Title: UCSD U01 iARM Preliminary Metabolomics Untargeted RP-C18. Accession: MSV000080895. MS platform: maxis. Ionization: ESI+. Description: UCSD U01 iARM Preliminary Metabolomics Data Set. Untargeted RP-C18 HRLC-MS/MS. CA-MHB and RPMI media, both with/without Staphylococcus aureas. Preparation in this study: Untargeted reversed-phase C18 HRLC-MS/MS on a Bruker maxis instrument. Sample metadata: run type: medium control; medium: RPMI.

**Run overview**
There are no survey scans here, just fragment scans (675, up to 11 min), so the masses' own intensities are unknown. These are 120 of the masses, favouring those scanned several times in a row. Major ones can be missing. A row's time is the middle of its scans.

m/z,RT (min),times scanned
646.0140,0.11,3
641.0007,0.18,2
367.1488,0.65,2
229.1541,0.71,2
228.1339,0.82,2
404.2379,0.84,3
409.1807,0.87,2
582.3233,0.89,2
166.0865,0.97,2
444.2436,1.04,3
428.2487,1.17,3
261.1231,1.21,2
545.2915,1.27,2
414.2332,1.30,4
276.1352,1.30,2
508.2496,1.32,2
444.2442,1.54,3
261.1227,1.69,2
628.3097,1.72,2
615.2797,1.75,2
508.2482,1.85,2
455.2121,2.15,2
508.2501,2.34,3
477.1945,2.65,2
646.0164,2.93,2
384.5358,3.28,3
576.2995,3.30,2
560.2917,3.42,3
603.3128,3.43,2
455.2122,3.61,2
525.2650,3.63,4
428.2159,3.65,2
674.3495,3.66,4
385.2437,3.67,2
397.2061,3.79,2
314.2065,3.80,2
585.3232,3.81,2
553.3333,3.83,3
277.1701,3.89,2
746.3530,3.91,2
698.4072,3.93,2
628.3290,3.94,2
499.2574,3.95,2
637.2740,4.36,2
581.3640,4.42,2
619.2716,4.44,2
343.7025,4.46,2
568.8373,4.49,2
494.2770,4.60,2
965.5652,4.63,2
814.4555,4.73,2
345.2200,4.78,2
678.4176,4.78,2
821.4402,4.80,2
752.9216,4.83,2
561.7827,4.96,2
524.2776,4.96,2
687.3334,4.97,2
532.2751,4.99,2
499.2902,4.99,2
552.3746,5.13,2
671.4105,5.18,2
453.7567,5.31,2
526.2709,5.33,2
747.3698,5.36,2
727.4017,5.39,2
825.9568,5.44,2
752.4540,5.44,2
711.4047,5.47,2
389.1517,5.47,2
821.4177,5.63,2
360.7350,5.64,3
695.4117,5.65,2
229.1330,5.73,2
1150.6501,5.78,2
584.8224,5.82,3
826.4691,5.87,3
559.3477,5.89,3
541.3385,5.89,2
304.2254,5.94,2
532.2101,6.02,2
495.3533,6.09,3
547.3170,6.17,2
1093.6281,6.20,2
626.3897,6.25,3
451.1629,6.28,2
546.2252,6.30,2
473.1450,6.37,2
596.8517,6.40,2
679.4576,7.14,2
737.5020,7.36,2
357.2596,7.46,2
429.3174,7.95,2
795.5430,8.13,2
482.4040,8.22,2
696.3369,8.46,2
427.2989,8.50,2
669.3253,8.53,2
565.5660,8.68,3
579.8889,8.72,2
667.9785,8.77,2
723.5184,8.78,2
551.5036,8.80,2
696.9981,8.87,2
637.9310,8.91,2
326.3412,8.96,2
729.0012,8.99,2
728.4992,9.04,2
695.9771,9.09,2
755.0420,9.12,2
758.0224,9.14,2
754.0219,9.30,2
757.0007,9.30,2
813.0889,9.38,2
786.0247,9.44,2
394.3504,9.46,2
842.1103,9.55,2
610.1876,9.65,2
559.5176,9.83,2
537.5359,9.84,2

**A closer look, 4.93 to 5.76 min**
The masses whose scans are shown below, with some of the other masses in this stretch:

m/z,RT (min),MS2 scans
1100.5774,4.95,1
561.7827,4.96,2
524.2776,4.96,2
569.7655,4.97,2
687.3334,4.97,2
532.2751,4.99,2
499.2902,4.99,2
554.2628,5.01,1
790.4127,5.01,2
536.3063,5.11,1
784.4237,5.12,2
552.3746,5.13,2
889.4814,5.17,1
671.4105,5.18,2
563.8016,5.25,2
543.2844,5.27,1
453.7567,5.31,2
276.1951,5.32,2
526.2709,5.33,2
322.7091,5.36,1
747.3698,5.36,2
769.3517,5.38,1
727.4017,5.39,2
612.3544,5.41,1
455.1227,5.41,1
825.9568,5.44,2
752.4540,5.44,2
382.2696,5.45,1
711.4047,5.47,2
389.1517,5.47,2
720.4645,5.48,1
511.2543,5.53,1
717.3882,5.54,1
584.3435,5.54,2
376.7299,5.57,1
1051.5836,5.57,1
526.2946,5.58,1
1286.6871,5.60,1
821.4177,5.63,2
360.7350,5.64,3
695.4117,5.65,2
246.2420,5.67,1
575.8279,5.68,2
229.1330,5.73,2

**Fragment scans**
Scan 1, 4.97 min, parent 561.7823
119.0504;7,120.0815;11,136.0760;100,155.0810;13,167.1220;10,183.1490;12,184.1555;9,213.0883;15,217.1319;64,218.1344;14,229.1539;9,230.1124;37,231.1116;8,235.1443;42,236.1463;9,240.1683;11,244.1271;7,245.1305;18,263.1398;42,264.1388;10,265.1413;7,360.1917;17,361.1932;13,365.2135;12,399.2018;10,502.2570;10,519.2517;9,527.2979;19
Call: No annotation.

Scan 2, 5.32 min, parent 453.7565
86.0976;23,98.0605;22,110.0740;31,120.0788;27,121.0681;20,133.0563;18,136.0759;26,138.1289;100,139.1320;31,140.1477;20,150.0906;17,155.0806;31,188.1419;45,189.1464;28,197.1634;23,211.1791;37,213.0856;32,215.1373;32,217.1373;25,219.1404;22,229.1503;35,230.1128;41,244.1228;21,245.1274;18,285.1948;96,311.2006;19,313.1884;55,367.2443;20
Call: Small ions: 138.1289 C9H16N+, 86.0976 C5H12N+.

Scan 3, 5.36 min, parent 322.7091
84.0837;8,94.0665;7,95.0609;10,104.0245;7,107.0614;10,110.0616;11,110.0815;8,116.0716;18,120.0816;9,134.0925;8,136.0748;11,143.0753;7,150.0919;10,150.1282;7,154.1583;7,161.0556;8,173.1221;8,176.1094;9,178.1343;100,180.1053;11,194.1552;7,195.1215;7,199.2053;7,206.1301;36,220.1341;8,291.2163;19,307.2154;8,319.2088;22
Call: Small ions: 116.0716 C5H10NO2+, 94.0665 C6H8N+.

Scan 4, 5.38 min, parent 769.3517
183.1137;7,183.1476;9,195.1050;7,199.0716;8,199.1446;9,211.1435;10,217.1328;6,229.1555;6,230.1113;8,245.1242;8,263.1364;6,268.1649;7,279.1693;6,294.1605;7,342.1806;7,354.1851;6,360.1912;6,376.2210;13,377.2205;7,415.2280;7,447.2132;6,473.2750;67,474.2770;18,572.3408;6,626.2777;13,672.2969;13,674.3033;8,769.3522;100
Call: Likely formula C39H50N6O9 ([M+Na]+, ion C39H50N6NaO9+). Confidence 0.90. Likely class: Polypeptides. Another ion of the same compound would help confirm this.
Peaks:
m/z 183.1476 C8H20N2NaO+
m/z 769.3522 precursor

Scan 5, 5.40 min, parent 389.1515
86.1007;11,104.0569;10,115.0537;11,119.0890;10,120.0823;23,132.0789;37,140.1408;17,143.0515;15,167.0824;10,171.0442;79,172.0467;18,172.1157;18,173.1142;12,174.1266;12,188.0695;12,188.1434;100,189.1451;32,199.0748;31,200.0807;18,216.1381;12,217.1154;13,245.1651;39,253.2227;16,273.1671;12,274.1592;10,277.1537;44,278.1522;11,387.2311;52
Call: Likely formula C20H24N2O4S ([M+H]+, ion C20H25N2O4S+). A better scan would help confirm this. Confidence 0.82.
Candidates for C20H24N2O4S [M+H]+, with the chance of each:
CCOc1ccc2ccccc2c1C(=O)N1CCN(S(=O)(=O)C2CC2)CC1: 0.39
CCOc1ccc2ccccc2c1C(=O)NCC1NC(C(=O)O)C(C)(C)S1: 0.15
C=CS(=O)(=O)NCC1CCN(C(=O)c2c(OCC)ccc3ccccc23)C1: 0.06
other: 0.40
Peaks:
m/z 115.0537 C9H7+
m/z 119.0890 C6H15S+
m/z 120.0823 C8H10N+
m/z 167.0824 C8H11N2O2+
m/z 172.1157 C9H18NS+
m/z 174.1266 C12H16N+
m/z 188.0695 C11H10NO2+
m/z 188.1434 C13H18N+
m/z 216.1381 C14H18NO+ (loss of C6H7NO3S)
m/z 245.1651 C15H21N2O+ (loss of C5H4O3S)
m/z 273.1671 C18H25S+ (loss of C2N2O4)
m/z 277.1537 C15H21N2O3+ (loss of C5H4OS)

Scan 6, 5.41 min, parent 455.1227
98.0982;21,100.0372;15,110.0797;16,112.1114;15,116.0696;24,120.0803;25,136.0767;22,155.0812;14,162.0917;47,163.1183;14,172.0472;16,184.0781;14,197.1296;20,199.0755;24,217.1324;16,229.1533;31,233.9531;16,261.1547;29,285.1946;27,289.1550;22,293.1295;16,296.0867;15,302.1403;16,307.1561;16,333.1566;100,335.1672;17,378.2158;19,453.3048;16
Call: [M+Na]+ of C21H24N2O6S; best candidate, uncertain: CCOc1ccc2ccccc2c1C(=O)NC(C(=O)O)C1NC(C(=O)O)C(C)(C)S1. Another ion of the same compound would help confirm this. Confidence 0.57.
Peaks:
m/z 98.0982 C6H12N+
m/z 100.0372 C2H7NNaO2+
m/z 112.1114 C7H14N+
m/z 116.0696 C5H10NO2+
m/z 136.0767 C8H10NO+
m/z 162.0917 C10H12NO+
m/z 333.1566 C19H22N2NaO2+ (loss of C2H2O4S)

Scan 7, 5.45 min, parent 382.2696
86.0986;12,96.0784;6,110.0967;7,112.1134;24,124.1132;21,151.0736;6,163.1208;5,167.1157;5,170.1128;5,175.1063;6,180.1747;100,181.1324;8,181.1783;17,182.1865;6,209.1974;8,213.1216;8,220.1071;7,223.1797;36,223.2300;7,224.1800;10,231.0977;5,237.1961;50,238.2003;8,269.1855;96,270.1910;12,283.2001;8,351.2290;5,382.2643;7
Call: Tentative composition C20H36N3O4+. Confidence 0.58.
Candidates for C20H35N3O4 [M+H]+, with the chance of each:
CC(C)CC(N)C(=O)N1CCC(C(=O)NCC2CCC(C(=O)O)CC2)CC1: 0.39
COC(=O)C1C2C(CN1C(=O)C(NC(=O)NC(C)(C)C)C(C)(C)C)C2(C)C: 0.10
other: 0.51
Peaks:
m/z 86.0986 C5H12N+
m/z 110.0967 C7H12N+
m/z 112.1134 C7H14N+
m/z 124.1132 C8H14N+
m/z 151.0736 C4H11N2O4+
m/z 180.1747 C12H22N+
m/z 181.1324 C10H17N2O+
m/z 223.1797 C13H23N2O+ (loss of C7H13NO3)
m/z 237.1961 C14H25N2O+ (loss of C6H11NO3)
m/z 269.1855 C14H25N2O3+ (loss of C6H11NO)
m/z 283.2001 C15H27N2O3+ (loss of C5H9NO)
m/z 351.2290 C19H31N2O4+ (loss of CH5N)

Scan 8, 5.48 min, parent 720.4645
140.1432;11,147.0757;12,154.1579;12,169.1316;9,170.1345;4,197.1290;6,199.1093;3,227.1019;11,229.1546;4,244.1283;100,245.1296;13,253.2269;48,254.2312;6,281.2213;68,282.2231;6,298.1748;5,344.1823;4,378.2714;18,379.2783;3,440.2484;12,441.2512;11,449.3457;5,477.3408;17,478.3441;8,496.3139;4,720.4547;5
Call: Small ions: 154.1579 C10H20N+, 147.0757 C5H11N2O3+, 140.1432 C9H18N+.

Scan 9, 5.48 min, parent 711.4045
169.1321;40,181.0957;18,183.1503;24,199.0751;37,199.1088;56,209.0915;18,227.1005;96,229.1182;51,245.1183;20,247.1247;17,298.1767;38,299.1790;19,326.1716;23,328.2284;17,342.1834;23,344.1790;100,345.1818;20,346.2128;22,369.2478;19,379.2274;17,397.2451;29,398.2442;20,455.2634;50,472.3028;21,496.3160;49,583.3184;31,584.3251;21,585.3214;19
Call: No confident match or formula.

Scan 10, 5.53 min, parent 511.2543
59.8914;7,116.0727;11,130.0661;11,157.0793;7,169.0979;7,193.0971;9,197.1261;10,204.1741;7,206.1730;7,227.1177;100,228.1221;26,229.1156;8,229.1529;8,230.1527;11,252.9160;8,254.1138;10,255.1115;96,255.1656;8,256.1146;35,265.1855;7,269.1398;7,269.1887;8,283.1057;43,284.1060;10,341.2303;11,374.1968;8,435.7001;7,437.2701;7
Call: Likely formula C27H34N4O6 ([M+H]+, ion C27H35N4O6+). A better scan would help confirm this. Confidence 0.90.
Peaks:
m/z 116.0727 C5H10NO2+
m/z 130.0661 C9H8N+
m/z 169.0979 C8H13N2O2+
m/z 193.0971 C10H13N2O2+
m/z 197.1261 C5H17N4O4+
m/z 204.1741 C14H22N+
m/z 227.1177 C14H15N2O+
m/z 229.1156 C5H17N4O6+
m/z 229.1529 C11H21N2O3+
m/z 254.1138 C11H16N3O4+
m/z 255.1656 C8H23N4O5+
m/z 265.1855 C10H25N4O4+
m/z 374.1968 C21H28NO5+ (loss of C6H7N3O)

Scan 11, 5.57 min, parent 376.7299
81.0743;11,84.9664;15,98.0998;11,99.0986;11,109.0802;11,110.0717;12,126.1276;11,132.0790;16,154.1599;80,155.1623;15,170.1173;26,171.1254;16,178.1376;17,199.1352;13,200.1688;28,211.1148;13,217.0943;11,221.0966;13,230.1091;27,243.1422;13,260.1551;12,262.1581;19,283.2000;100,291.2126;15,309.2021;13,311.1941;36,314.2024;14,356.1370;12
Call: Small ions: 154.1599 C10H20N+, 126.1276 C8H16N+.

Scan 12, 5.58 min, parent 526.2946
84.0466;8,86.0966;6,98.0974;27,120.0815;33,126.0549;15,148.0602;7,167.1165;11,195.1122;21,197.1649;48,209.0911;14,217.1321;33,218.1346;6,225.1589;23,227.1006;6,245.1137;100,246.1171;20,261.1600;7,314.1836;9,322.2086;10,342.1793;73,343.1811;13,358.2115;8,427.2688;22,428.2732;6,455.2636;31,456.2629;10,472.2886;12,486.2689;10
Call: Small ions: 98.0974 C6H12N+, 86.0966 C5H12N+.

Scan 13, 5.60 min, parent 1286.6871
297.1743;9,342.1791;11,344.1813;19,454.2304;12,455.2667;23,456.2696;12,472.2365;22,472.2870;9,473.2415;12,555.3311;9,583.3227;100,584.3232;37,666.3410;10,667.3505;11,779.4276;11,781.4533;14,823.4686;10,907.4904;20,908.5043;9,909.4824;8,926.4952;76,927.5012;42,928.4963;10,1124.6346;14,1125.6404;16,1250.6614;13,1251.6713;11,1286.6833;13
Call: Losses from the precursor: 2 H2O to 1250.6614, C6H10O5 to 1124.6346.

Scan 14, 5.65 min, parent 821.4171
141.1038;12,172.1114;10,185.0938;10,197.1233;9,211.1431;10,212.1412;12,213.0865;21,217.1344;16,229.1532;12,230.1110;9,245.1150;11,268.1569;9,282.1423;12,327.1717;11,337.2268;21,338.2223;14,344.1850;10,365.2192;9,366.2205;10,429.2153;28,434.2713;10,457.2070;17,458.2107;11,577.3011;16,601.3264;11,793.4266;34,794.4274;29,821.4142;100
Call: Likely formula C41H56N8O10 ([M+H]+, ion C41H57N8O10+). A better scan would help confirm this. Confidence 0.75.
Peaks:
m/z 141.1038 C7H13N2O+
m/z 172.1114 C12H14N+
m/z 185.0938 C8H13N2O3+
m/z 212.1412 C10H18N3O2+
m/z 217.1344 C13H17N2O+
m/z 282.1423 C8H20N5O6+
m/z 793.4266 C40H57N8O9+ (loss of CO)
m/z 821.4142 precursor

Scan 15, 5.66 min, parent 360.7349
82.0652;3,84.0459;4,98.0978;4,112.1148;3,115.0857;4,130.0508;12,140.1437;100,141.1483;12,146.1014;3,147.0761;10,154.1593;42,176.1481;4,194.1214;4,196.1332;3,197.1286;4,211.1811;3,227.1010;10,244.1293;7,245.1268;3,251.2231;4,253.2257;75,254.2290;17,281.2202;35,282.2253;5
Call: Small ions: 154.1593 C10H20N+, 140.1437 C9H18N+.

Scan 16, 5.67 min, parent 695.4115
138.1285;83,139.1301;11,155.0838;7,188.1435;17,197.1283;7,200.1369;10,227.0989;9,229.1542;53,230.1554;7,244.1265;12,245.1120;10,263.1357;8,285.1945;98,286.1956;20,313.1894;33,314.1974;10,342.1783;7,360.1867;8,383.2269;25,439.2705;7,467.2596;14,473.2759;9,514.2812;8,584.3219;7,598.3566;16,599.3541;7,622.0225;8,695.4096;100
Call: Unassigned.

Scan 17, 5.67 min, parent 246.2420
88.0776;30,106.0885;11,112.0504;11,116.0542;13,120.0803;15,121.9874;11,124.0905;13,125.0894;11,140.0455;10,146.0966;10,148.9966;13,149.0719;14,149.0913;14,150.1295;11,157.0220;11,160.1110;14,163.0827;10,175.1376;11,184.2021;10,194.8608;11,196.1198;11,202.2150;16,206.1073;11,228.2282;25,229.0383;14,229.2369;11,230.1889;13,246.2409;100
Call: Tentative composition C14H32NO2+. Some main peaks are unassigned, so the spectrum may be mixed.

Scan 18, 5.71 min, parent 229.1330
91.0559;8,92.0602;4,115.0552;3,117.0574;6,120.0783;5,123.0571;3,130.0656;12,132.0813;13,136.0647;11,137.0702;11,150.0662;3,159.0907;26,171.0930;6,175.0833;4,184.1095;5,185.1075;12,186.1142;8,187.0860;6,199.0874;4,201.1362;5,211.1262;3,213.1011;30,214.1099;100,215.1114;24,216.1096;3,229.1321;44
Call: [M+H]+ of C14H16N2O, probably Aureusimine B, CC(C)c1ncc(Cc2ccccc2)[nH]c1=O. Confidence 0.70.
Candidates for C14H16N2O [M+H]+, with the chance of each:
Aureusimine B, CC(C)c1ncc(Cc2ccccc2)[nH]c1=O: 0.70
other: 0.30
Peaks:
m/z 91.0559 C7H7+ benzyl/tropylium
m/z 130.0656 C9H8N+ (loss of C5H9NO)
m/z 132.0813 C9H10N+ (loss of C5H7NO)
m/z 137.0702 C7H9N2O+ from *c1cnc(C(C)C)c(=O)[nH]1
m/z 159.0907 C10H11N2+ (loss of C4H6O)
m/z 171.0930 C11H11N2+ (loss of C3H6O)
m/z 185.1075 C12H13N2+ (loss of C2H4O)
m/z 187.0860 C11H11N2O+ (loss of C3H6)
m/z 199.0874 C12H11N2O+ (loss of C2H6)
m/z 213.1011 C13H13N2O+ (loss of CH4)
m/z 229.1321 precursor

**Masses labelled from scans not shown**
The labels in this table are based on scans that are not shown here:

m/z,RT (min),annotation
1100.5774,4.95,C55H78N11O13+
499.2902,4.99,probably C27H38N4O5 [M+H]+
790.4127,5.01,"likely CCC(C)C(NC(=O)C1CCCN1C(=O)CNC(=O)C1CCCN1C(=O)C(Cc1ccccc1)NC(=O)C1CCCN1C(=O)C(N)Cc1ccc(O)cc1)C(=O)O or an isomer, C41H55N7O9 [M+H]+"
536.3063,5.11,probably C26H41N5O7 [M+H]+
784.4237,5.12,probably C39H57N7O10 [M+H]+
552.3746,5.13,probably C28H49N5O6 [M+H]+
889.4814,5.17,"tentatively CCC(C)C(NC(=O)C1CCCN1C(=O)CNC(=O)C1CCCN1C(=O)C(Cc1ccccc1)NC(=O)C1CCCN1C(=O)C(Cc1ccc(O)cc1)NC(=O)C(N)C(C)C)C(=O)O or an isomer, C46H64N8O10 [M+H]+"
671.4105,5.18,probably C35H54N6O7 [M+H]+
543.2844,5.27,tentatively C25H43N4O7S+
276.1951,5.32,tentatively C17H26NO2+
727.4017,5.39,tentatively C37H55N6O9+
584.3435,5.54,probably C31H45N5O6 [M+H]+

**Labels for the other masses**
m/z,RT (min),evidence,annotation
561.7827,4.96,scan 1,unassigned
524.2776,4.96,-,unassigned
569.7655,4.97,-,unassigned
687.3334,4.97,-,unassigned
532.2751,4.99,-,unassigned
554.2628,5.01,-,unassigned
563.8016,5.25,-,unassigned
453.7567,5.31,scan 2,unassigned
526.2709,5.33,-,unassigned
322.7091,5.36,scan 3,unassigned
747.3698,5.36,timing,probably [M+H]+ of the molecule that gives 769.3517 (C39H50N6O9)
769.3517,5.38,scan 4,probably C39H50N6O9 [M+Na]+
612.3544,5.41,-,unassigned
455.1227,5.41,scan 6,"tentatively CCOc1ccc2ccccc2c1C(=O)NC(C(=O)O)C1NC(C(=O)O)C(C)(C)S1, C21H24N2O6S [M+Na]+"
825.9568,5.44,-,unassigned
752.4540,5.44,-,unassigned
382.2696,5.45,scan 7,tentatively C20H36N3O4+
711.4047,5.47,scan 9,unassigned
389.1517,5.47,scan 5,probably C20H24N2O4S [M+H]+
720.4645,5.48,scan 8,unassigned
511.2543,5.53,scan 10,probably C27H34N4O6 [M+H]+
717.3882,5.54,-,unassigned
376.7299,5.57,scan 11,unassigned
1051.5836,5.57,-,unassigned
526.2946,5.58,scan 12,unassigned
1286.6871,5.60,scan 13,unassigned
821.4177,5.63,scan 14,probably C41H56N8O10 [M+H]+
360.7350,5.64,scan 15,unassigned
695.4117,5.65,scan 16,unassigned
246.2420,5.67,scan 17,tentatively C14H32NO2+ (the spectrum may be mixed)
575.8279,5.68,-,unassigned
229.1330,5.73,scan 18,"likely Aureusimine B, C14H16N2O [M+H]+"

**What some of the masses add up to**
- At 5.38 min, 2 masses probably come from one molecule, C39H50N6O9: 769.3517 [M+Na]+ and 747.3698 [M+H]+.